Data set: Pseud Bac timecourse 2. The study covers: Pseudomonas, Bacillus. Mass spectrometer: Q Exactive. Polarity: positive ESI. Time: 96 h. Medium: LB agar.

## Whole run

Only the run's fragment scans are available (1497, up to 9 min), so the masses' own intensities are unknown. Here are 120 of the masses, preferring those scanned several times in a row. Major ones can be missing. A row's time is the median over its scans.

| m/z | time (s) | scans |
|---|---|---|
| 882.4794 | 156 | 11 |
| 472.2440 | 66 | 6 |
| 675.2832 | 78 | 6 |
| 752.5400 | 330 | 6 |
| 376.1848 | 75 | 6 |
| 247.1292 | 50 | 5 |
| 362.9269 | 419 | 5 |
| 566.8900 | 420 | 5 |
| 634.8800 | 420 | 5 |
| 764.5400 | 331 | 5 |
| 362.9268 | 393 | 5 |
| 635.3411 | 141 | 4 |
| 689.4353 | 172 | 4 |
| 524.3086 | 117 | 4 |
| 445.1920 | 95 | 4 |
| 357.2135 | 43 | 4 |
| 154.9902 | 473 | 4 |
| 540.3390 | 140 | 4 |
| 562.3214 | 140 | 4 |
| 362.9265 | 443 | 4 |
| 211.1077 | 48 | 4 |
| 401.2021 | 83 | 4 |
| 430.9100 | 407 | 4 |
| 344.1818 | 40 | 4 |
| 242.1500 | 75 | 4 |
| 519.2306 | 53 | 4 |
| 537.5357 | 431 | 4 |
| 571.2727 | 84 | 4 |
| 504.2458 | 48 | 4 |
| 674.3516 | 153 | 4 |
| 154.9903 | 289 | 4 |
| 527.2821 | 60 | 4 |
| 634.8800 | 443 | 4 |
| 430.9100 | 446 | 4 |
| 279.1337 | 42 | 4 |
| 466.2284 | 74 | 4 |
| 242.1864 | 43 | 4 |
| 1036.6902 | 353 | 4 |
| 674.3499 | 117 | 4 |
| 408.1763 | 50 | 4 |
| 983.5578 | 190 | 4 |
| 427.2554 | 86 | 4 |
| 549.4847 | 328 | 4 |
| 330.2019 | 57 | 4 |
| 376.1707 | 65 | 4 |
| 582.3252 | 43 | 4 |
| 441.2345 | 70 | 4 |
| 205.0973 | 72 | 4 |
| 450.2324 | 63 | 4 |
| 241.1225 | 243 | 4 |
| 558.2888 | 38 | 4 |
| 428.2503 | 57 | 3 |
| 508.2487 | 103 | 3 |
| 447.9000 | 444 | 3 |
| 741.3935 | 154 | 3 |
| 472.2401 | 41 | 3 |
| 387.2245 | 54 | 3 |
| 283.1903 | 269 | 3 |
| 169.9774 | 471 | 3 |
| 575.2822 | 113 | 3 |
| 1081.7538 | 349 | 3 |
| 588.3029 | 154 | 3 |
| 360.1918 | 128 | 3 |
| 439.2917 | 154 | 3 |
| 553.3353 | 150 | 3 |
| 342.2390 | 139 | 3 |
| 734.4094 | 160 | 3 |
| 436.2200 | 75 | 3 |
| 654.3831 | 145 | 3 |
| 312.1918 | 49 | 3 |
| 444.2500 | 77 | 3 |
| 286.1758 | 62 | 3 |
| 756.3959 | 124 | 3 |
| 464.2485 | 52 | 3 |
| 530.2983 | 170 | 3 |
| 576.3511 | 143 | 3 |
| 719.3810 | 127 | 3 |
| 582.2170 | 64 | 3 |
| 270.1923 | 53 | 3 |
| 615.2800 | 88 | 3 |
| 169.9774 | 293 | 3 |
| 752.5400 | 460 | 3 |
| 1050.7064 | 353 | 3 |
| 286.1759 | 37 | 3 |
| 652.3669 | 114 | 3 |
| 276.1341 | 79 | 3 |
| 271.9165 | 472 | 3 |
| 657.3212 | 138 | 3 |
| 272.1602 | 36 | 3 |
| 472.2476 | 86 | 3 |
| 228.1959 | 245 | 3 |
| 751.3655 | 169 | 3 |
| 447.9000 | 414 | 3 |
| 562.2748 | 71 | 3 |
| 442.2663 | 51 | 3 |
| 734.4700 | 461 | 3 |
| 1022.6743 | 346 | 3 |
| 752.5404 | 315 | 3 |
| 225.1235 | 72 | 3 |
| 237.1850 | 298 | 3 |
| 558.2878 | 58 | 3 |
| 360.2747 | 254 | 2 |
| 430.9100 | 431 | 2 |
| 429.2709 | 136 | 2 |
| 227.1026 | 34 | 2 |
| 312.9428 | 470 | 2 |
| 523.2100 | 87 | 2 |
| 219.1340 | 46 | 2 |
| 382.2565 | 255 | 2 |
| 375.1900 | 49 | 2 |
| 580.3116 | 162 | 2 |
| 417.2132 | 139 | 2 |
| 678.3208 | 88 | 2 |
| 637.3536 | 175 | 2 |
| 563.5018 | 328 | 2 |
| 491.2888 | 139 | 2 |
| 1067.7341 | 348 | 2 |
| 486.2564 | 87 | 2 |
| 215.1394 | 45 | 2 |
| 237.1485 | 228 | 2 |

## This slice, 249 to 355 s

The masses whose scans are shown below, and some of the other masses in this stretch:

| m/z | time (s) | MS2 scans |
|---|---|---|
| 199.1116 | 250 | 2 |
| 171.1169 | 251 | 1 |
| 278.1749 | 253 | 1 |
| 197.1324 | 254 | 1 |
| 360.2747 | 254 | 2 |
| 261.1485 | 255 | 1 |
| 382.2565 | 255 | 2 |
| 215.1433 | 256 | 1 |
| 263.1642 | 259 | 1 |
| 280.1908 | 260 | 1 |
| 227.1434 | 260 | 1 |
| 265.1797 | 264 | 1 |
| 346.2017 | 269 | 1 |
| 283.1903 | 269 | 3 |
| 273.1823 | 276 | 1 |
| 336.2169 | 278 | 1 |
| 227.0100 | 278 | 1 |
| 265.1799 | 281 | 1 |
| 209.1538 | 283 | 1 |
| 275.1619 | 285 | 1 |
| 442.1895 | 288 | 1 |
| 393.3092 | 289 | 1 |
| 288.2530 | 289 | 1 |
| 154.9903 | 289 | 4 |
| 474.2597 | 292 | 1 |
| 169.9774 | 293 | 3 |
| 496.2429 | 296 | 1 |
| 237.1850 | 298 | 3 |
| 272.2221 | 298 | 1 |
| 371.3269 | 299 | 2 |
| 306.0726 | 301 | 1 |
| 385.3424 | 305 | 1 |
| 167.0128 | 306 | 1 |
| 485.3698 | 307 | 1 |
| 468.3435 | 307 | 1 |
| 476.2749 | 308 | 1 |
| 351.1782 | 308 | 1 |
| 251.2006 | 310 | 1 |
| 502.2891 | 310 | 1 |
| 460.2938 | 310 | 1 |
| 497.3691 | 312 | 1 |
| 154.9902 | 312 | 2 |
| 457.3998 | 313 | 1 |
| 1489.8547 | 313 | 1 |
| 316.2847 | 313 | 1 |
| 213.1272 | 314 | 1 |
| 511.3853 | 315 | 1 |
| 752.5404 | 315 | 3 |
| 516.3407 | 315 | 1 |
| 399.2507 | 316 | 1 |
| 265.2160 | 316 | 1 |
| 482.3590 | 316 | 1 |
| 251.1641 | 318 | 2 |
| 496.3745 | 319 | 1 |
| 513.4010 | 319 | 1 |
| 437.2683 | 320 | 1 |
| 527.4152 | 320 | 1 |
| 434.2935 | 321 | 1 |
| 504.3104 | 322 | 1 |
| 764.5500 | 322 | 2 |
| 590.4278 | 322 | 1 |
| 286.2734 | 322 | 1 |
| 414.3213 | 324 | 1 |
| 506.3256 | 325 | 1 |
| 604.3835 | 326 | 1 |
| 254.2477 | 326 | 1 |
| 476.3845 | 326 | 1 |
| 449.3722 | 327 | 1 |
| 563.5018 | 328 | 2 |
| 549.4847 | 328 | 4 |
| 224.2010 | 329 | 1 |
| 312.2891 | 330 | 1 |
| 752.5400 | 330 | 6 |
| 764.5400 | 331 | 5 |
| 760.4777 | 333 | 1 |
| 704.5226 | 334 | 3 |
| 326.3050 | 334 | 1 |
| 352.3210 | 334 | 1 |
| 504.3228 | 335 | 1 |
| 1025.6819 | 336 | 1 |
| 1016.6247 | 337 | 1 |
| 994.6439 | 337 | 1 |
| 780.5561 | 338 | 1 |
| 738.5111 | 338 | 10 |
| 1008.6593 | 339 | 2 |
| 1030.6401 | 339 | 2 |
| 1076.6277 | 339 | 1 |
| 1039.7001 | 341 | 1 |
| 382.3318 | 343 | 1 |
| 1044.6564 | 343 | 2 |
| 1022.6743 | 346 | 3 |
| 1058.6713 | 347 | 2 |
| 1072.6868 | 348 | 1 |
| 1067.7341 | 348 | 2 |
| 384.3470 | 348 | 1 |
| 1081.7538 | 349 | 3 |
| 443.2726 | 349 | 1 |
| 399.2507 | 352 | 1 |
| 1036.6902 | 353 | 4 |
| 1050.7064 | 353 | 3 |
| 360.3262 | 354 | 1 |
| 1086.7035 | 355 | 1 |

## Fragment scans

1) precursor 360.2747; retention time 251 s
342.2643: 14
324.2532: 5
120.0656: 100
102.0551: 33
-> Ion C19H38NO5+, likely [M+H]+ of C19H37NO5; structure open.
Possible structures for C19H37NO5 [M+H]+ (probability):
  CC(O)C(NC(=O)CCCCCCCCCCCCCCO)C(=O)O (in silico): 0.09
  CCCCCCCCCCCCC(O)CC(=O)NC(C(=O)O)C(C)O (in silico): 0.05
  4-hydroxy-2-(3-hydroxypentadecanoylamino)butanoic acid, CCCCCCCCCCCCC(O)CC(=O)NC(CCO)C(=O)O (in silico): 0.03
  other: 0.83
Peak assignments:
  102.0551 C4H8NO2+
  120.0656 C4H10NO3+
  324.2532 C19H34NO3+ (loss of 2 H2O)
  342.2643 C19H36NO4+ (loss of H2O)

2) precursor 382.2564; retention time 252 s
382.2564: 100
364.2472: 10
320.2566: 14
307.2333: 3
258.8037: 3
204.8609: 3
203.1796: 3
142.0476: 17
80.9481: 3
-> Elutes with scan 1, and together they fit one molecule, C19H37NO5, as [M+H]+ there and [M+Na]+ here. The ion is then C19H37NNaO5+.
Possible structures for C19H37NO5 [M+Na]+ (probability):
  CCCCCCCCCCCCC(O)CC(=O)NC(C(=O)O)C(C)O (in silico): 0.14
  other: 0.86
Peak assignments:
  142.0476 C4H9NNaO3+
  203.1796 C15H23+
  320.2566 C18H35NNaO2+ (loss of CH2O3)
  364.2472 C19H35NNaO4+ (loss of H2O)
  382.2564 C19H37NNaO5+ (precursor)

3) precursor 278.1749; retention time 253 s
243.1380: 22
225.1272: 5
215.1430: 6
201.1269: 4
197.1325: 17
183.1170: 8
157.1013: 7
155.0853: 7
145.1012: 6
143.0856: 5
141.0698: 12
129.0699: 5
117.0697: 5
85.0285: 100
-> The ion is C16H24NO3+.
Peak assignments:
  85.0285 C4H5O2+
  117.0697 C9H9+
  129.0699 C10H9+
  141.0698 C11H9+
  143.0856 C11H11+
  145.1012 C11H13+
  157.1013 C12H13+
  183.1170 C14H15+
  197.1325 C15H17+
  201.1269 C14H17O+ (loss of C2H7NO2)
  215.1430 C15H19O+ (loss of CH5NO2)
  225.1272 C16H17O+ (loss of 2 H2O + NH3)
  243.1380 C16H19O2+ (loss of H2O + NH3)

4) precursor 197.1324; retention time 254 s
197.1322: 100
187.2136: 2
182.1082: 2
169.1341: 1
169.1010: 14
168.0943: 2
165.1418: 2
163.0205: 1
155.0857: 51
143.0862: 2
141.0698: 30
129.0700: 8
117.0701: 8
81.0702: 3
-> The ion is C15H17+.
Peak assignments:
  81.0702 C6H9+
  117.0701 C9H9+ (loss of C6H8)
  129.0700 C10H9+ (loss of C5H8)
  141.0698 C11H9+ (loss of C4H8)
  143.0862 C11H11+ (loss of C4H6)
  155.0857 C12H11+ (loss of C3H6)
  169.1010 C13H13+ (loss of C2H4)
  197.1322 C15H17+ (precursor)

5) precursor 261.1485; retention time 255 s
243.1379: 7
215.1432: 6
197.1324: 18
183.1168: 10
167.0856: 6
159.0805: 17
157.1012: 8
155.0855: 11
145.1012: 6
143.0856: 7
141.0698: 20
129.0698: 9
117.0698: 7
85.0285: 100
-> The ion is C16H21O3+.
Peak assignments:
  85.0285 C4H5O2+
  117.0698 C9H9+
  129.0698 C10H9+
  141.0698 C11H9+
  143.0856 C11H11+
  145.1012 C11H13+
  155.0855 C12H11+
  157.1012 C12H13+
  159.0805 C11H11O+
  167.0856 C13H11+
  183.1168 C14H15+ (loss of C2H6O3)
  197.1324 C15H17+ (loss of CH2O2 + H2O)
  215.1432 C15H19O+ (loss of CH2O2)
  243.1379 C16H19O2+ (loss of H2O)

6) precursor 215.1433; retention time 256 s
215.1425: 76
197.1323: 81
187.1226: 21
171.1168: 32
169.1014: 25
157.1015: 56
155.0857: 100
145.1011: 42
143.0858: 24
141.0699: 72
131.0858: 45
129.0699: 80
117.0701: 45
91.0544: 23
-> The ion is C15H19O+.
Peak assignments:
  91.0544 C7H7+
  117.0701 C9H9+ (loss of C6H10O)
  129.0699 C10H9+ (loss of C5H10O)
  131.0858 C10H11+ (loss of C5H8O)
  141.0699 C11H9+ (loss of C4H10O)
  143.0858 C11H11+ (loss of C4H8O)
  145.1011 C11H13+ (loss of C4H6O)
  155.0857 C12H11+ (loss of C3H8O)
  157.1015 C12H13+ (loss of C3H6O)
  169.1014 C13H13+ (loss of C2H6O)
  171.1168 C13H15+ (loss of C2H4O)
  197.1323 C15H17+ (loss of H2O)
  215.1425 C15H19O+ (precursor)

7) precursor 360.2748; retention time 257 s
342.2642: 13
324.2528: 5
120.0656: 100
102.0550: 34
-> Ion C19H38NO5+, likely [M+H]+ of C19H37NO5; structure open.
Possible structures for C19H37NO5 [M+H]+ (probability):
  CC(O)C(NC(=O)CCCCCCCCCCCCCCO)C(=O)O (in silico): 0.09
  CCCCCCCCCCCCC(O)CC(=O)NC(C(=O)O)C(C)O (in silico): 0.05
  4-hydroxy-2-(3-hydroxypentadecanoylamino)butanoic acid, CCCCCCCCCCCCC(O)CC(=O)NC(CCO)C(=O)O (in silico): 0.03
  other: 0.83
Peak assignments:
  102.0550 C4H8NO2+
  120.0656 C4H10NO3+
  324.2528 C19H34NO3+ (loss of 2 H2O)
  342.2642 C19H36NO4+ (loss of H2O)

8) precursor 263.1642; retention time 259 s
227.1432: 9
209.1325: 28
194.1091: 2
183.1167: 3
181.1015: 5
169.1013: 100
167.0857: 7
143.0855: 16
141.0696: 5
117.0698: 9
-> The ion is C16H23O3+.
Peak assignments:
  117.0698 C9H9+
  141.0696 C11H9+
  143.0855 C11H11+
  167.0857 C13H11+
  169.1013 C13H13+
  181.1015 C14H13+
  209.1325 C16H17+ (loss of 3 H2O)
  227.1432 C16H19O+ (loss of 2 H2O)

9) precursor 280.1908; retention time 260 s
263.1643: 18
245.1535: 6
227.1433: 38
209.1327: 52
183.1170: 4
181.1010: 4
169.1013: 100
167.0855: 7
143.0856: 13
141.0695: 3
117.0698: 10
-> The ion is C16H26NO3+.
Peak assignments:
  117.0698 C9H9+
  143.0856 C11H11+
  167.0855 C13H11+
  169.1013 C13H13+
  181.1010 C14H13+
  209.1327 C16H17+
  227.1433 C16H19O+ (loss of 2 H2O + NH3)
  245.1535 C16H21O2+ (loss of H2O + NH3)
  263.1643 C16H23O3+ (loss of NH3)

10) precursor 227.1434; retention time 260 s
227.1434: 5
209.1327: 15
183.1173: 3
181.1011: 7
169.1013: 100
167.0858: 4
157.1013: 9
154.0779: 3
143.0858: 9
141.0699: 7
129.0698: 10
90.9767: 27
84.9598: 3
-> The ion is C16H19O+.
Peak assignments:
  129.0698 C10H9+ (loss of C6H10O)
  141.0699 C11H9+ (loss of C5H10O)
  143.0858 C11H11+ (loss of C5H8O)
  157.1013 C12H13+ (loss of C4H6O)
  169.1013 C13H13+ (loss of C3H6O)
  181.1011 C14H13+ (loss of C2H6O)
  209.1327 C16H17+ (loss of H2O)
  227.1434 C16H19O+ (precursor)

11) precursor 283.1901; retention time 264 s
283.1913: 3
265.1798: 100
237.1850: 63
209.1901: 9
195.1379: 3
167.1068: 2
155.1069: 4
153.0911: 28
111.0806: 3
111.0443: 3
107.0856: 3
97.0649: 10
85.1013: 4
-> Ion C16H27O4+, likely [M+H]+ of C16H26O4; structure open.
Peak assignments:
  97.0649 C6H9O+
  153.0911 C9H13O2+
  209.1901 C14H25O+ (loss of C2H2O3)
  237.1850 C15H25O2+ (loss of CH2O2)
  265.1798 C16H25O3+ (loss of H2O)
  283.1913 C16H27O4+ (precursor)

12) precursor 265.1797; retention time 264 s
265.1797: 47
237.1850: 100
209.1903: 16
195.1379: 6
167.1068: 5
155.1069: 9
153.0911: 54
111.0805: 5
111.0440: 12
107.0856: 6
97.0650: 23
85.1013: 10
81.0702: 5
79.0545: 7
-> Comes out with scan 11, and together they fit one molecule, C16H26O4, as [M+H]+ there and [M+H-H2O]+ here. So this ion is probably C16H25O3+.
Peak assignments:
  79.0545 C6H7+
  81.0702 C6H9+
  85.1013 C6H13+
  97.0650 C6H9O+
  107.0856 C8H11+
  111.0440 C6H7O2+
  111.0805 C7H11O+
  153.0911 C9H13O2+
  155.1069 C9H15O2+
  167.1068 C10H15O2+ (loss of C6H10O)
  195.1379 C12H19O2+ (loss of C4H6O)
  209.1903 C14H25O+ (loss of C2O2)
  237.1850 C15H25O2+ (loss of CO)
  265.1797 C16H25O3+ (precursor)

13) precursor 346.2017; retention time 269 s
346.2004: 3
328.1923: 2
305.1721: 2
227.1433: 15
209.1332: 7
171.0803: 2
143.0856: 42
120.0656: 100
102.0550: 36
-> The ion is C20H28NO4+.
Peak assignments:
  102.0550 C4H8NO2+
  120.0656 C4H10NO3+
  143.0856 C11H11+
  209.1332 C16H17+
  227.1433 C16H19O+
  346.2004 C20H28NO4+ (precursor)

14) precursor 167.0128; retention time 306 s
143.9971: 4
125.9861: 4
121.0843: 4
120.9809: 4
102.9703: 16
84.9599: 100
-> Likely inorganic or metal-containing ion.

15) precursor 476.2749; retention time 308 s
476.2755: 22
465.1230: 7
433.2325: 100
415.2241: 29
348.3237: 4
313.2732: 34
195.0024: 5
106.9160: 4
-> Tentatively the lipid LPE 16:0 (C21H44NO7P, [M+Na]+).
Peak assignments:
  195.0024 C3H9NaO6P+
  313.2732 C19H37O3+
  433.2325 C19H39NaO7P+ (loss of C2H5N)
  476.2755 C21H44NNaO7P+ (precursor)

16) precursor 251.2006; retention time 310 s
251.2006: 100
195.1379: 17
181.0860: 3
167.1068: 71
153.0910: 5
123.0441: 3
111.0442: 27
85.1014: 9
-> The ion is C16H27O2+.
Peak assignments:
  85.1014 C6H13+
  111.0442 C6H7O2+
  123.0441 C7H7O2+
  153.0910 C9H13O2+ (loss of C7H14)
  167.1068 C10H15O2+ (loss of C6H12)
  195.1379 C12H19O2+ (loss of C4H8)
  251.2006 C16H27O2+ (precursor)

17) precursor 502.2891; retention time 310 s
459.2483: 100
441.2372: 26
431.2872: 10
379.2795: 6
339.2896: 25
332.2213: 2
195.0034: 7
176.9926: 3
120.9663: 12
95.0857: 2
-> C23H46NO7P, seen as [M+Na]+: LPE 18:1.
Peak assignments:
  176.9926 C3H7NaO5P+
  195.0034 C3H9NaO6P+
  339.2896 C21H39O3+
  441.2372 C21H39NaO6P+ (loss of C2H7NO)
  459.2483 C21H41NaO7P+ (loss of C2H5N)

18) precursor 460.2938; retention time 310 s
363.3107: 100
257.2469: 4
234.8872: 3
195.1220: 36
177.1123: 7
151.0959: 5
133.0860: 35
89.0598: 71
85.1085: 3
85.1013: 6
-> [M+NH4]+ of C20H42O8S; probably CCCCCCCCCCCCOCCOCCOCCOCCOS(=O)(=O)O or a near isomer. Class: Organic sulfuric acids and derivatives.
Peak assignments:
  85.1013 C6H13+
  89.0598 C4H9O2+
  133.0860 C6H13O3+
  151.0959 C6H15O4+
  177.1123 C8H17O4+
  195.1220 C8H19O5+
  363.3107 C20H43O5+ (loss of H3NO3S)

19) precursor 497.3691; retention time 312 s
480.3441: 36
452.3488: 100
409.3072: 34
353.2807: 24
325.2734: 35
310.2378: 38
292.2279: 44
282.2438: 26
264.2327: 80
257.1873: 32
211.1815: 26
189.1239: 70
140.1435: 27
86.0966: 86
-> Ion C26H49N4O5+, likely [M+NH4]+ of C26H45N3O5; structure open. Class: Peptidomimetics.
Peak assignments:
  86.0966 C5H12N+
  140.1435 C9H18N+
  189.1239 C8H17N2O3+
  211.1815 C12H23N2O+
  264.2327 C17H30NO+
  282.2438 C17H32NO2+
  292.2279 C18H30NO2+
  310.2378 C18H32NO3+
  325.2734 C20H37O3+
  353.2807 C20H37N2O3+
  409.3072 C23H41N2O4+ (loss of C3H8N2O)
  452.3488 C25H46N3O4+ (loss of CH3NO)
  480.3441 C26H46N3O5+ (loss of NH3)

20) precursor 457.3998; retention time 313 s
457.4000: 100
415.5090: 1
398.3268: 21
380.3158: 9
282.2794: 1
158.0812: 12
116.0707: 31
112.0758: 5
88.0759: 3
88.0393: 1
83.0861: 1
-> The ion is C26H53N2O4+.
Peak assignments:
  88.0759 C4H10NO+
  112.0758 C6H10NO+
  116.0707 C5H10NO2+
  158.0812 C7H12NO3+
  380.3158 C23H42NO3+
  398.3268 C23H44NO4+ (loss of C3H9N)
  457.4000 C26H53N2O4+ (precursor)

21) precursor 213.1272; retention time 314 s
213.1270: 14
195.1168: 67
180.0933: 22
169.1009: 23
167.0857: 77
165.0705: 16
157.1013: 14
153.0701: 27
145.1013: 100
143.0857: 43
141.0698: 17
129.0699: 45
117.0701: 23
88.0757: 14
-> The ion is C15H17O+.
Peak assignments:
  117.0701 C9H9+ (loss of C6H8O)
  129.0699 C10H9+ (loss of C5H8O)
  141.0698 C11H9+ (loss of C4H8O)
  143.0857 C11H11+ (loss of C4H6O)
  145.1013 C11H13+ (loss of C4H4O)
  153.0701 C12H9+ (loss of C3H8O)
  157.1013 C12H13+ (loss of C3H4O)
  165.0705 C13H9+
  167.0857 C13H11+ (loss of C2H6O)
  169.1009 C13H13+ (loss of C2H4O)
  180.0933 C14H12+•
  195.1168 C15H15+ (loss of H2O)
  213.1270 C15H17O+ (precursor)

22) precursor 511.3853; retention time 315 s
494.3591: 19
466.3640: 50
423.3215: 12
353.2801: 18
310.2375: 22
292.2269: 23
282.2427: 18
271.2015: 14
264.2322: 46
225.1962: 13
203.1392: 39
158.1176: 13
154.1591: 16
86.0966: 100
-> The ion is C27H51N4O5+.
Peak assignments:
  86.0966 C5H12N+
  154.1591 C10H20N+
  158.1176 C8H16NO2+
  203.1392 C9H19N2O3+
  225.1962 C13H25N2O+
  264.2322 C17H30NO+
  271.2015 C14H27N2O3+
  282.2427 C17H32NO2+
  292.2269 C18H30NO2+
  310.2375 C18H32NO3+
  353.2801 C20H37N2O3+
  423.3215 C24H43N2O4+ (loss of C3H8N2O)
  466.3640 C26H48N3O4+ (loss of CH3NO)
  494.3591 C27H48N3O5+ (loss of NH3)

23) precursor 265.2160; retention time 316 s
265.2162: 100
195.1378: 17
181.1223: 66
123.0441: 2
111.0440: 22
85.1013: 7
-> The ion is C17H29O2+. Class: Phenols.
Peak assignments:
  85.1013 C6H13+
  111.0440 C6H7O2+
  181.1223 C11H17O2+ (loss of C6H12)
  195.1378 C12H19O2+ (loss of C5H10)
  265.2162 C17H29O2+ (precursor)

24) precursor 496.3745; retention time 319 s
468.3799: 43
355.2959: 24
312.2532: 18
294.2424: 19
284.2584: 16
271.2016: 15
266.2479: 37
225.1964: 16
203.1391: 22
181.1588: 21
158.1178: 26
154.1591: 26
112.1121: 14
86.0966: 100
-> Ion C27H50N3O5+, likely [M+H]+ of C27H49N3O5; structure open.
Possible structures for C27H49N3O5 [M+H]+ (probability):
  CCCCCCCCCC1CC(=O)NC(CC(C)C)C(=O)NC(CC(C)C)C(=O)NC(C)C(=O)O1 (in silico): 0.14
  CCCCCCCCCC1CC(=O)NC(CC(C)C)C(=O)NC(C)C(=O)NC(CC(C)C)C(=O)O1 (in silico): 0.03
  other: 0.83
Peak assignments:
  86.0966 C5H12N+
  112.1121 C7H14N+
  154.1591 C10H20N+
  158.1178 C8H16NO2+
  181.1588 C12H21O+
  203.1391 C9H19N2O3+
  225.1964 C13H25N2O+
  266.2479 C17H32NO+
  271.2016 C14H27N2O3+
  284.2584 C17H34NO2+
  294.2424 C18H32NO2+
  312.2532 C18H34NO3+
  355.2959 C20H39N2O3+
  468.3799 C26H50N3O4+ (loss of CO)

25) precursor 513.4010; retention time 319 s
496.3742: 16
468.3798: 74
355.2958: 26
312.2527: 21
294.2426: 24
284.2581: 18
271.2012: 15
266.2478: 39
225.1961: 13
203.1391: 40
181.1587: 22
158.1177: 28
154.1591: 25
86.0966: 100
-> Comes out with scan 24, and the two masses fit one molecule, C27H49N3O5, as [M+H]+ there and [M+NH4]+ here. The ion is then C27H53N4O5+.
Peak assignments:
  86.0966 C5H12N+
  154.1591 C10H20N+
  158.1177 C8H16NO2+
  181.1587 C12H21O+
  203.1391 C9H19N2O3+
  225.1961 C13H25N2O+
  266.2478 C17H32NO+
  271.2012 C14H27N2O3+
  284.2581 C17H34NO2+
  294.2426 C18H32NO2+
  312.2527 C18H34NO3+
  355.2958 C20H39N2O3+
  468.3798 C26H50N3O4+ (loss of CH3NO)
  496.3742 C27H50N3O5+ (loss of NH3)

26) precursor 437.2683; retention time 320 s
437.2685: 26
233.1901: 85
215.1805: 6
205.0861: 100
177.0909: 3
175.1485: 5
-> The ion is C28H37O4+.
Peak assignments:
  175.1485 C13H19+
  205.0861 C12H13O3+
  215.1805 C16H23+
  233.1901 C16H25O+
  437.2685 C28H37O4+ (precursor)

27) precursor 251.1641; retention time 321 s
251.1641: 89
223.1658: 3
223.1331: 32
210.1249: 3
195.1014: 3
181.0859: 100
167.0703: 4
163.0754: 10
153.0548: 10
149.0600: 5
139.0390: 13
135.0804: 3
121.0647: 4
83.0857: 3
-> The ion is C15H23O3+.
Peak assignments:
  139.0390 C7H7O3+
  149.0600 C9H9O2+
  153.0548 C8H9O3+ (loss of C7H14)
  163.0754 C10H11O2+ (loss of C5H12O)
  167.0703 C9H11O3+ (loss of C6H12)
  181.0859 C10H13O3+ (loss of C5H10)
  223.1331 C13H19O3+ (loss of C2H4)
  251.1641 C15H23O3+ (precursor)

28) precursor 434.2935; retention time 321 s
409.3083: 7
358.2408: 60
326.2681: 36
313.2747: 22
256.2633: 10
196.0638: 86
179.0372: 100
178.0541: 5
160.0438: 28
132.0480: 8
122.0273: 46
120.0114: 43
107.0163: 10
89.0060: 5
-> Ion C22H44NO5S+, likely [M+H]+ of C22H43NO5S; structure open. Class: Carboxylic acids and derivatives.
Possible structures for C22H43NO5S [M+H]+ (probability):
  CCCCCCCCCCCCCCCC(=O)NC(CSCC(O)CO)C(=O)O: 0.50
  CCCCCCCCCCCCCCCC(=O)NC(CSC(CO)CO)C(=O)O: 0.09
  other: 0.41
Peak assignments:
  89.0060 C3H5OS+
  107.0163 C3H7O2S+
  120.0114 C3H6NO2S+
  122.0273 C3H8NO2S+
  132.0480 C5H10NOS+
  178.0541 C6H12NO3S+
  179.0372 C6H11O4S+
  196.0638 C6H14NO4S+
  256.2633 C16H34NO+
  313.2747 C19H37O3+
  326.2681 C19H36NO3+
  358.2408 C19H36NO3S+ (loss of C3H8O2)

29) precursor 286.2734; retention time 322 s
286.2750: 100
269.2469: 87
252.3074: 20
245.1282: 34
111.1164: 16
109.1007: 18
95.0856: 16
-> The ion is C17H36NO2+.
Peak assignments:
  95.0856 C7H11+
  109.1007 C8H13+
  111.1164 C8H15+
  269.2469 C17H33O2+ (loss of NH3)
  286.2750 C17H36NO2+ (precursor)

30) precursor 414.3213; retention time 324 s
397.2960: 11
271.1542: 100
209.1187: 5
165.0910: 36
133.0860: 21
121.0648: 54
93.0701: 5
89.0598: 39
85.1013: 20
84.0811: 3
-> The ion is C23H44NO5+.
Peak assignments:
  85.1013 C6H13+
  93.0701 C7H9+
  121.0648 C8H9O+
  165.0910 C10H13O2+
  271.1542 C14H23O5+
  397.2960 C23H41O5+ (loss of NH3)

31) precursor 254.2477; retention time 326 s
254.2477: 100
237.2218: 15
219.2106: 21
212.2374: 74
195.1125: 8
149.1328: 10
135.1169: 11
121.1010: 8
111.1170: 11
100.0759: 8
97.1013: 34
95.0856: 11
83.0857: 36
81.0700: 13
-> The ion is C16H32NO+.
Peak assignments:
  81.0700 C6H9+
  83.0857 C6H11+
  95.0856 C7H11+
  97.1013 C7H13+
  100.0759 C5H10NO+
  111.1170 C8H15+
  121.1010 C9H13+
  135.1169 C10H15+
  212.2374 C14H30N+ (loss of C2H2O)
  219.2106 C16H27+ (loss of H2O + NH3)
  237.2218 C16H29O+ (loss of NH3)
  254.2477 C16H32NO+ (precursor)

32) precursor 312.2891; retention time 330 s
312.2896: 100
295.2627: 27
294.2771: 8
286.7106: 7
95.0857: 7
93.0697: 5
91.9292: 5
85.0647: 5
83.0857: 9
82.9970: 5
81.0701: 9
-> The ion is C19H38NO2+.
Peak assignments:
  81.0701 C6H9+
  83.0857 C6H11+
  85.0647 C5H9O+
  93.0697 C7H9+
  95.0857 C7H11+
  295.2627 C19H35O2+ (loss of NH3)
  312.2896 C19H38NO2+ (precursor)

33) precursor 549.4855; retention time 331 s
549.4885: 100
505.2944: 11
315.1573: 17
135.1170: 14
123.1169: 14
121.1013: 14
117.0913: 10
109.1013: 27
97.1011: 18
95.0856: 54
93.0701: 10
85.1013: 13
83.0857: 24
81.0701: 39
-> Ion C35H65O4+, likely [M+H-H2O]+ of C35H66O5; structure open. Class: Glycerolipids.
Peak assignments:
  81.0701 C6H9+
  83.0857 C6H11+
  85.1013 C6H13+
  93.0701 C7H9+
  95.0856 C7H11+
  97.1011 C7H13+
  109.1013 C8H13+
  117.0913 C6H13O2+
  121.1013 C9H13+
  123.1169 C9H15+
  135.1170 C10H15+
  549.4885 C35H65O4+ (precursor)

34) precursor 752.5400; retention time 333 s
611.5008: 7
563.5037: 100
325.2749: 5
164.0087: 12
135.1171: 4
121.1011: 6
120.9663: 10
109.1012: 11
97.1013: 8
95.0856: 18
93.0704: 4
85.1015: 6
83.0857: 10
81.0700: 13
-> PG 33:1, C39H75O10P, [M+NH4]+; phosphatidylglycerol (or its isomer BMP) by its class-specific fragments.
Peak assignments:
  81.0700 C6H9+
  83.0857 C6H11+
  85.1015 C6H13+
  95.0856 C7H11+
  97.1013 C7H13+
  109.1012 C8H13+
  121.1011 C9H13+
  325.2749 C20H37O3+
  563.5037 C36H67O4+
  611.5008 C33H72O7P+

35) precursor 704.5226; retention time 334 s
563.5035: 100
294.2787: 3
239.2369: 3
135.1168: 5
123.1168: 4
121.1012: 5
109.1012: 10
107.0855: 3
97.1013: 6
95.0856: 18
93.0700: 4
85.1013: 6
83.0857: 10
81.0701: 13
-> Level 3: PE 33:1 | C38H74NO8P | [M+H]+.
Peak assignments:
  81.0701 C6H9+
  83.0857 C6H11+
  85.1013 C6H13+
  95.0856 C7H11+
  97.1013 C7H13+
  109.1012 C8H13+
  121.1012 C9H13+
  135.1168 C10H15+
  563.5035 C36H67O4+

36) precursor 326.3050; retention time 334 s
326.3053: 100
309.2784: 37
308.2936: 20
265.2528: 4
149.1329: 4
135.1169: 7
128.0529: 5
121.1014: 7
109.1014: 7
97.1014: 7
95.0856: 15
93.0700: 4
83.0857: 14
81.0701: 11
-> The ion is C20H40NO2+. Class: Organonitrogen compounds.
Peak assignments:
  81.0701 C6H9+
  83.0857 C6H11+
  93.0700 C7H9+
  95.0856 C7H11+
  97.1014 C7H13+
  109.1014 C8H13+
  121.1014 C9H13+
  135.1169 C10H15+
  149.1329 C11H17+
  265.2528 C18H33O+ (loss of C2H7NO)
  309.2784 C20H37O2+ (loss of NH3)
  326.3053 C20H40NO2+ (precursor)

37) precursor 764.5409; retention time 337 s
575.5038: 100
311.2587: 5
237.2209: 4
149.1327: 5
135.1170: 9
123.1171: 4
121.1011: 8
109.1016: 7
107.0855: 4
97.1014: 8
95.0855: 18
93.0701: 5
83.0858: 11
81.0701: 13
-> Lipid: PG 34:2 (C40H75O10P, [M+NH4]+).
Peak assignments:
  81.0701 C6H9+
  83.0858 C6H11+
  93.0701 C7H9+
  95.0855 C7H11+
  97.1014 C7H13+
  109.1016 C8H13+
  121.1011 C9H13+
  123.1171 C9H15+
  135.1170 C10H15+
  149.1327 C11H17+
  237.2209 C16H29O+
  311.2587 C19H35O3+
  575.5038 C37H67O4+

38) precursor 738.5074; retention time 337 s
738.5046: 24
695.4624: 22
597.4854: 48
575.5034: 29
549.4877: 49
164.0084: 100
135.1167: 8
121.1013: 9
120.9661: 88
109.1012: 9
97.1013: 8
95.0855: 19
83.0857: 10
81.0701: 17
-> Ion C39H74NNaO8P+, likely [M+Na]+ of C39H74NO8P; structure open. Class: Glycerophospholipids.
Peak assignments:
  81.0701 C6H9+
  83.0857 C6H11+
  95.0855 C7H11+
  97.1013 C7H13+
  109.1012 C8H13+
  121.1013 C9H13+
  135.1167 C10H15+
  164.0084 C2H8NNaO4P+
  597.4854 C37H66NaO4+
  695.4624 C37H69NaO8P+ (loss of C2H5N)
  738.5046 C39H74NNaO8P+ (precursor)

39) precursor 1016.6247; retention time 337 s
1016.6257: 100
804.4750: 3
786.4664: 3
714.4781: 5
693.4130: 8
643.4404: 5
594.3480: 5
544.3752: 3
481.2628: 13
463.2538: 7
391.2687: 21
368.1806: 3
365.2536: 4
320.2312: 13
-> Ion C50H87N7NaO13+, likely [M+Na]+ of C50H87N7O13; structure open. Class: Peptidomimetics.
Possible structures for C50H87N7O13 [M+Na]+ (probability):
  CC(C)CCCCCCCC1CC(=O)NC(CCC(=O)O)C(=O)NC(CC(C)C)C(=O)NC(CC(C)C)C(=O)NC(C(C)C)C(=O)NC(CC(=O)O)C(=O)NC(CC(C)C)C(=O)NC(C(C)C)C(=O)O1: 0.43
  CCC(C)CCCCCCC1CC(=O)NC(CCC(=O)O)C(=O)NC(CC(C)C)C(=O)NC(CC(C)C)C(=O)NC(C(C)C)C(=O)NC(CC(=O)O)C(=O)NC(CC(C)C)C(=O)NC(C(C)C)C(=O)O1: 0.06
  other: 0.51
Peak assignments:
  320.2312 C16H31N3NaO2+
  693.4130 C31H62N2NaO13+
  786.4664 C41H64N5O10+
  1016.6257 C50H87N7NaO13+ (precursor)

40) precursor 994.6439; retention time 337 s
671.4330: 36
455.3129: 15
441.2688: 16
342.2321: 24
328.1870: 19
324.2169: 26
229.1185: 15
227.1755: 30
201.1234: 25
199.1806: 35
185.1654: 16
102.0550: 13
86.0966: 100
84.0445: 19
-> Comes out with scan 39, and the two masses fit one molecule, C50H87N7O13, as [M+Na]+ there and [M+H]+ here. That would make the ion C50H88N7O13+.
Peak assignments:
  84.0445 C4H6NO+
  86.0966 C5H12N+
  102.0550 C4H8NO2+
  185.1654 C10H21N2O+
  199.1806 C11H23N2O+
  201.1234 C9H17N2O3+
  227.1755 C12H23N2O2+
  229.1185 C10H17N2O4+
  324.2169 C18H30NO4+

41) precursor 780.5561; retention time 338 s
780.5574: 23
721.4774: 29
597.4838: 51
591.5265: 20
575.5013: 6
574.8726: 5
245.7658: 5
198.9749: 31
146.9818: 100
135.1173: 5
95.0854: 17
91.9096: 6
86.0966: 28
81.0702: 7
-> Ion C42H80NNaO8P+, likely [M+Na]+ of C42H80NO8P; structure open. Class: Glycerophospholipids.
Peak assignments:
  81.0702 C6H9+
  86.0966 C5H12N+
  95.0854 C7H11+
  135.1173 C10H15+
  146.9818 C2H5NaO4P+
  721.4774 C39H71NaO8P+ (loss of C3H9N)
  780.5574 C42H80NNaO8P+ (precursor)

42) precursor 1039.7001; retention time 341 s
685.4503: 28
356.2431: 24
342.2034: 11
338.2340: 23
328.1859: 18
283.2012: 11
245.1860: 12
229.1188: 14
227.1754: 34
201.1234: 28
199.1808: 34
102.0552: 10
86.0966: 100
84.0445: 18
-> Surfactin B, CC(C)CCCCCCCCC1CC(=O)NC(CCC(=O)O)C(=O)NC(CC(C)C)C(=O)NC(CC(C)C)C(=O)NC(C(C)C)C(=O)NC(CC(=O)O)C(=O)NC(CC(C)C)C(=O)NC(CC(C)C)C(=O)O1 or a close isomer (C52H91N7O13, [M+NH4]+). Class: Peptidomimetics.
Possible structures for C52H91N7O13 [M+NH4]+ (probability):
  Surfactin B, CC(C)CCCCCCCCC1CC(=O)NC(CCC(=O)O)C(=O)NC(CC(C)C)C(=O)NC(CC(C)C)C(=O)NC(C(C)C)C(=O)NC(CC(=O)O)C(=O)NC(CC(C)C)C(=O)NC(CC(C)C)C(=O)O1: 0.17
  Surfactin, CCCCCCCCCCCC1CC(=O)NC(CCC(=O)O)C(=O)NC(CC(C)C)C(=O)NC(CC(C)C)C(=O)NC(C(C)C)C(=O)NC(CC(=O)O)C(=O)NC(CC(C)C)C(=O)NC(CC(C)C)C(=O)O1: 0.09
  CCC(C)C1NC(=O)C(CC(C)C)NC(=O)C(CC(=O)O)NC(=O)C(C(C)C)NC(=O)C(CC(C)C)NC(=O)C(CC(C)C)NC(=O)C(CCC(=O)O)NC(=O)CC(CCCCCCCCC(C)C)OC1=O: 0.06
  CCC(C)CCCCCCCC1CC(=O)NC(CCC(=O)O)C(=O)NC(CC(C)C)C(=O)NC(CC(C)C)C(=O)NC(C(C)C)C(=O)NC(CC(=O)O)C(=O)NC(CC(C)C)C(=O)NC(CC(C)C)C(=O)O1: 0.04
  other: 0.64
Peak assignments:
  84.0445 C4H6NO+
  86.0966 C5H12N+
  102.0552 C4H8NO2+
  199.1808 C11H23N2O+
  201.1234 C9H17N2O3+
  227.1754 C12H23N2O2+
  245.1860 C12H25N2O3+
  283.2012 C15H27N2O3+
  328.1859 C15H26N3O5+
  356.2431 C19H34NO5+

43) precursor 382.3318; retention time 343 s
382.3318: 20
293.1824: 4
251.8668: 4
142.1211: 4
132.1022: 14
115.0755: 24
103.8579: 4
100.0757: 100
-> The ion is C23H44NO3+.
Peak assignments:
  100.0757 C5H10NO+
  115.0755 C6H11O2+
  132.1022 C6H14NO2+
  382.3318 C23H44NO3+ (precursor)

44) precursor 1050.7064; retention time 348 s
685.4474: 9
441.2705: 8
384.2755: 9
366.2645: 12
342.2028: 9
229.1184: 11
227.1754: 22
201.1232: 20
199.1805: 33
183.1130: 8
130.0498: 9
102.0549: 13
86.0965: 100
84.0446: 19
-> Ion C54H96N7O13+, likely [M+H]+ of C54H95N7O13; structure open. Class: Peptidomimetics.
Possible structures for C54H95N7O13 [M+H]+ (probability):
  CC(C)CCCCCCCCCC1CC(=O)NC(CCC(=O)O)C(=O)NC(CC(C)C)C(=O)NC(CC(C)C)C(=O)NC(CC(C)C)C(=O)NC(CC(=O)O)C(=O)NC(CC(C)C)C(=O)NC(CC(C)C)C(=O)O1 (in silico): 0.19
  [Ile4,7]Surfactin, CCCCCCCCCCCCC1CC(=O)NC(CCC(=O)O)C(=O)NC(CC(C)C)C(=O)NC(CC(C)C)C(=O)NC(C(C)CC)C(=O)NC(CC(=O)O)C(=O)NC(CC(C)C)C(=O)NC(C(C)CC)C(=O)O1: 0.03
  other: 0.78
Peak assignments:
  84.0446 C4H6NO+
  86.0965 C5H12N+
  102.0549 C4H8NO2+
  130.0498 C5H8NO3+
  183.1130 C9H15N2O2+
  199.1805 C11H23N2O+
  201.1232 C9H17N2O3+
  227.1754 C12H23N2O2+
  229.1184 C10H17N2O4+

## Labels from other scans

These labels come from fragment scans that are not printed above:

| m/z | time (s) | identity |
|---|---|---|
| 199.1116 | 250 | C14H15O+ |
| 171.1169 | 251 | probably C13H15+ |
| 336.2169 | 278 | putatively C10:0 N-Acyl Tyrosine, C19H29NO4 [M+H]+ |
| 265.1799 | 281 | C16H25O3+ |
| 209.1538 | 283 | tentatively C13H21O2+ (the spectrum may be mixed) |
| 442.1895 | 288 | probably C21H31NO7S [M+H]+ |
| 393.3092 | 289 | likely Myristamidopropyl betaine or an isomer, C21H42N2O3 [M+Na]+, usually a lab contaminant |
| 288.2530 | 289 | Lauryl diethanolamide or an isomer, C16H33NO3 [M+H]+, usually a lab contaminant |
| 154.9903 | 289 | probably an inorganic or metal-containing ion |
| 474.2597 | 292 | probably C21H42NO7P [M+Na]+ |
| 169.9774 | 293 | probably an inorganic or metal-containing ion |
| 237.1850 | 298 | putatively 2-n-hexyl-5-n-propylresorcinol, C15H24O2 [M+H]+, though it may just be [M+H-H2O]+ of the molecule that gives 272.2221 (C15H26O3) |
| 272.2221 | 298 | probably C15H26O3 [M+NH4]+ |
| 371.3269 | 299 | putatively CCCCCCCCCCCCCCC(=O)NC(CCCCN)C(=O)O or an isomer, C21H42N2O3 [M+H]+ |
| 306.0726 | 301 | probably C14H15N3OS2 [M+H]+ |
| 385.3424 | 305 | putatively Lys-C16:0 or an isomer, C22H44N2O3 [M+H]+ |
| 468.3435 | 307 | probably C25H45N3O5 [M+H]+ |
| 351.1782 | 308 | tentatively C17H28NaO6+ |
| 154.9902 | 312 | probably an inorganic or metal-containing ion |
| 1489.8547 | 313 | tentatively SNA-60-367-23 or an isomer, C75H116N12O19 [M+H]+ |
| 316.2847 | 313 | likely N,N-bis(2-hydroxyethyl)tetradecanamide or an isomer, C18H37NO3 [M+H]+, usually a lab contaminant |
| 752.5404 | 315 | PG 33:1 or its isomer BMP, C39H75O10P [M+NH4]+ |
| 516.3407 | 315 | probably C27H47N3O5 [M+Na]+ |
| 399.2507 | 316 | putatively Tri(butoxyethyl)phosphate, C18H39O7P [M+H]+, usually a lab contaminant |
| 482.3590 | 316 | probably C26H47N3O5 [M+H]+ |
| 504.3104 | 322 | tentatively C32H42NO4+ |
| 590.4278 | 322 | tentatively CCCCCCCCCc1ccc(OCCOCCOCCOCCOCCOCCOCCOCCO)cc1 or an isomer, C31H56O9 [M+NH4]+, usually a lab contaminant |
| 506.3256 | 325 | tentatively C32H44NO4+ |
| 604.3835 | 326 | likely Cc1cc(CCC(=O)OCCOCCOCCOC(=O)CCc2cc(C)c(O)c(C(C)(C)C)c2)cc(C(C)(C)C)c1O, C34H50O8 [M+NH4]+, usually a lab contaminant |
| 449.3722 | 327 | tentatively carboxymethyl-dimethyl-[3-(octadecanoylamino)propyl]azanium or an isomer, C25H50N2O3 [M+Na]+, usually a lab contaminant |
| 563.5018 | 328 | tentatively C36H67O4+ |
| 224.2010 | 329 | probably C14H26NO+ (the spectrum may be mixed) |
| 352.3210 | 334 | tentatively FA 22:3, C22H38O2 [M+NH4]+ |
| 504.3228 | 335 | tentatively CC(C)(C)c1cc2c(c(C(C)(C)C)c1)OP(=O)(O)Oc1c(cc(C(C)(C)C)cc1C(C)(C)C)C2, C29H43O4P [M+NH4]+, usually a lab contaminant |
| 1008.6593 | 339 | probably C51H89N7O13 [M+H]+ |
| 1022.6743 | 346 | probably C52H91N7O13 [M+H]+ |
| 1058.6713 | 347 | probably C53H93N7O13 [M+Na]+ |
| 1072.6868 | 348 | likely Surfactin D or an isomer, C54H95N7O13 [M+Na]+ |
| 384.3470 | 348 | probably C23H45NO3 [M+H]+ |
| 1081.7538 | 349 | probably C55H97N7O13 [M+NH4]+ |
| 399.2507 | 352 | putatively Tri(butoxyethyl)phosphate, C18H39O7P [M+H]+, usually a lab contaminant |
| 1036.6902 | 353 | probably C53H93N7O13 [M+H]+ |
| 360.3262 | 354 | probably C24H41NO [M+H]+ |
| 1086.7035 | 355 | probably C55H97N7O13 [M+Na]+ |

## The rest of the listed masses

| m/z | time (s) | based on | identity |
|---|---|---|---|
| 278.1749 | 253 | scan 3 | C16H24NO3+ |
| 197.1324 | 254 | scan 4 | C15H17+ |
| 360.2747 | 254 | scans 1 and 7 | probably C19H37NO5 [M+H]+ |
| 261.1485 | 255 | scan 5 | C16H21O3+ |
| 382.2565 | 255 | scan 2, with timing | probably [M+Na]+ of the molecule that gives 360.2747 (C19H37NO5) |
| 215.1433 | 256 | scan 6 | C15H19O+ |
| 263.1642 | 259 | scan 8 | C16H23O3+ |
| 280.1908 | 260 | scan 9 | C16H26NO3+ |
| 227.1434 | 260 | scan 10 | C16H19O+ |
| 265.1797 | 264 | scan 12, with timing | probably [M+H-H2O]+ of the molecule that gives 283.1903 (C16H26O4) |
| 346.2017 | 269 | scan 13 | C20H28NO4+ |
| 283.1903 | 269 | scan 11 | probably C16H26O4 [M+H]+ |
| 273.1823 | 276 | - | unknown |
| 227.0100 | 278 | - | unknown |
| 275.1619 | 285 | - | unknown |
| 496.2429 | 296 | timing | probably [M+2Na-H]+ of the molecule that gives 474.2597 (C21H42NO7P) |
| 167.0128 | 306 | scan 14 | probably an inorganic or metal-containing ion |
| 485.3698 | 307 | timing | probably [M+NH4]+ of the molecule that gives 468.3435 (C25H45N3O5) |
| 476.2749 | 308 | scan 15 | tentatively LPE 16:0, C21H44NO7P [M+Na]+ |
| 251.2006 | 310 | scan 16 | C16H27O2+ |
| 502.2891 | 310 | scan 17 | putatively LPE 18:1, C23H46NO7P [M+Na]+ |
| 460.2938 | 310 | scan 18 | likely CCCCCCCCCCCCOCCOCCOCCOCCOS(=O)(=O)O or an isomer, C20H42O8S [M+NH4]+, usually a lab contaminant |
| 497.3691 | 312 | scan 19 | probably C26H45N3O5 [M+NH4]+ |
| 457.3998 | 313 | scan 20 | C26H53N2O4+ |
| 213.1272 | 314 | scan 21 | C15H17O+ |
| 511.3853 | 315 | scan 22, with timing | probably [M+NH4]+ of the molecule that gives 516.3407 (C27H47N3O5) |
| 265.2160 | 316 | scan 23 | C17H29O2+ |
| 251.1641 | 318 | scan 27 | C15H23O3+ |
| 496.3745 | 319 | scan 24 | probably C27H49N3O5 [M+H]+ |
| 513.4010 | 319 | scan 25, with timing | probably [M+NH4]+ of the molecule that gives 496.3745 (C27H49N3O5) |
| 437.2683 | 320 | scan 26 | C28H37O4+ |
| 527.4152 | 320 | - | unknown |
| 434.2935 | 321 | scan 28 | probably C22H43NO5S [M+H]+ |
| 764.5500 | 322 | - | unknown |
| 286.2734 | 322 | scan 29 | C17H36NO2+ |
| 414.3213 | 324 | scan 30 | C23H44NO5+ |
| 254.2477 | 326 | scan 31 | C16H32NO+ |
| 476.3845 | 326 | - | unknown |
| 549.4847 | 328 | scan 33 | probably C35H66O5 [M+H-H2O]+ |
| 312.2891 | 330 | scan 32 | C19H38NO2+ |
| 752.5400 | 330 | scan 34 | PG 33:1 or its isomer BMP, C39H75O10P [M+NH4]+ |
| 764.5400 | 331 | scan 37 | PG 34:2 or its isomer BMP, C40H75O10P [M+NH4]+ |
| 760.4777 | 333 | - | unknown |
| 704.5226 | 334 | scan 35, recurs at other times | PE 33:1, C38H74NO8P [M+H]+ (perhaps background, or a peak's tail) |
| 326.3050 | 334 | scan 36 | C20H40NO2+ |
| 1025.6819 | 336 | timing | probably [M+NH4]+ of the molecule that gives 1008.6593 (C51H89N7O13) |
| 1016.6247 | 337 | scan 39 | probably C50H87N7O13 [M+Na]+ |
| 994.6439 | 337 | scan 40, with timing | probably [M+H]+ of the molecule that gives 1016.6247 (C50H87N7O13) |
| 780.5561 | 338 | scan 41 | probably C42H80NO8P [M+Na]+ |
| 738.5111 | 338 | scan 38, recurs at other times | probably C39H74NO8P [M+Na]+ (perhaps background, or a peak's tail) |
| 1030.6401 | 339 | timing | probably [M+Na]+ of the molecule that gives 1008.6593 (C51H89N7O13) |
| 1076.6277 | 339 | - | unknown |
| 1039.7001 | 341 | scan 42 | Surfactin B or an isomer, C52H91N7O13 [M+NH4]+ |
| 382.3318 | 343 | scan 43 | C23H44NO3+ |
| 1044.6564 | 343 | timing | probably [M+Na]+ of the molecule that gives 1039.7001 (Surfactin B or an isomer) |
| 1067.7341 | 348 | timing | probably [M+NH4]+ of the molecule that gives 1072.6868 (likely Surfactin D or an isomer) |
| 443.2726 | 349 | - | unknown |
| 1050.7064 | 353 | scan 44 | probably C54H95N7O13 [M+H]+ |

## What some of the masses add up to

- At 254 s, 2 masses probably come from one molecule, C19H37NO5: 360.2747 [M+H]+ and 382.2565 [M+Na]+.
- At 269 s, 2 masses probably come from one molecule, C16H26O4: 283.1903 [M+H]+ and 265.1797 [M+H-H2O]+.
- At 292 s, 2 masses probably come from one molecule, C21H42NO7P: 474.2597 [M+Na]+ and 496.2429 [M+2Na-H]+.
- At 307 s, 2 masses probably come from one molecule, C25H45N3O5: 468.3435 [M+H]+ and 485.3698 [M+NH4]+.
- At 315 s, 2 masses probably come from one molecule, C27H47N3O5: 516.3407 [M+Na]+ and 511.3853 [M+NH4]+.
- At 319 s, 2 masses probably come from one molecule, C27H49N3O5: 496.3745 [M+H]+ and 513.4010 [M+NH4]+.
- At 337 s, 2 masses probably come from one molecule, C50H87N7O13: 1016.6247 [M+Na]+ and 994.6439 [M+H]+.
- At 339 s, 3 masses probably come from one molecule, C51H89N7O13: 1008.6593 [M+H]+, 1030.6401 [M+Na]+ and 1025.6819 [M+NH4]+.
- At 341 s, 2 masses probably come from one molecule, Surfactin B or an isomer (C52H91N7O13): 1039.7001 [M+NH4]+ and 1044.6564 [M+Na]+.
- At 348 s, 2 masses probably come from one molecule, likely Surfactin D or an isomer (C54H95N7O13): 1072.6868 [M+Na]+ and 1067.7341 [M+NH4]+.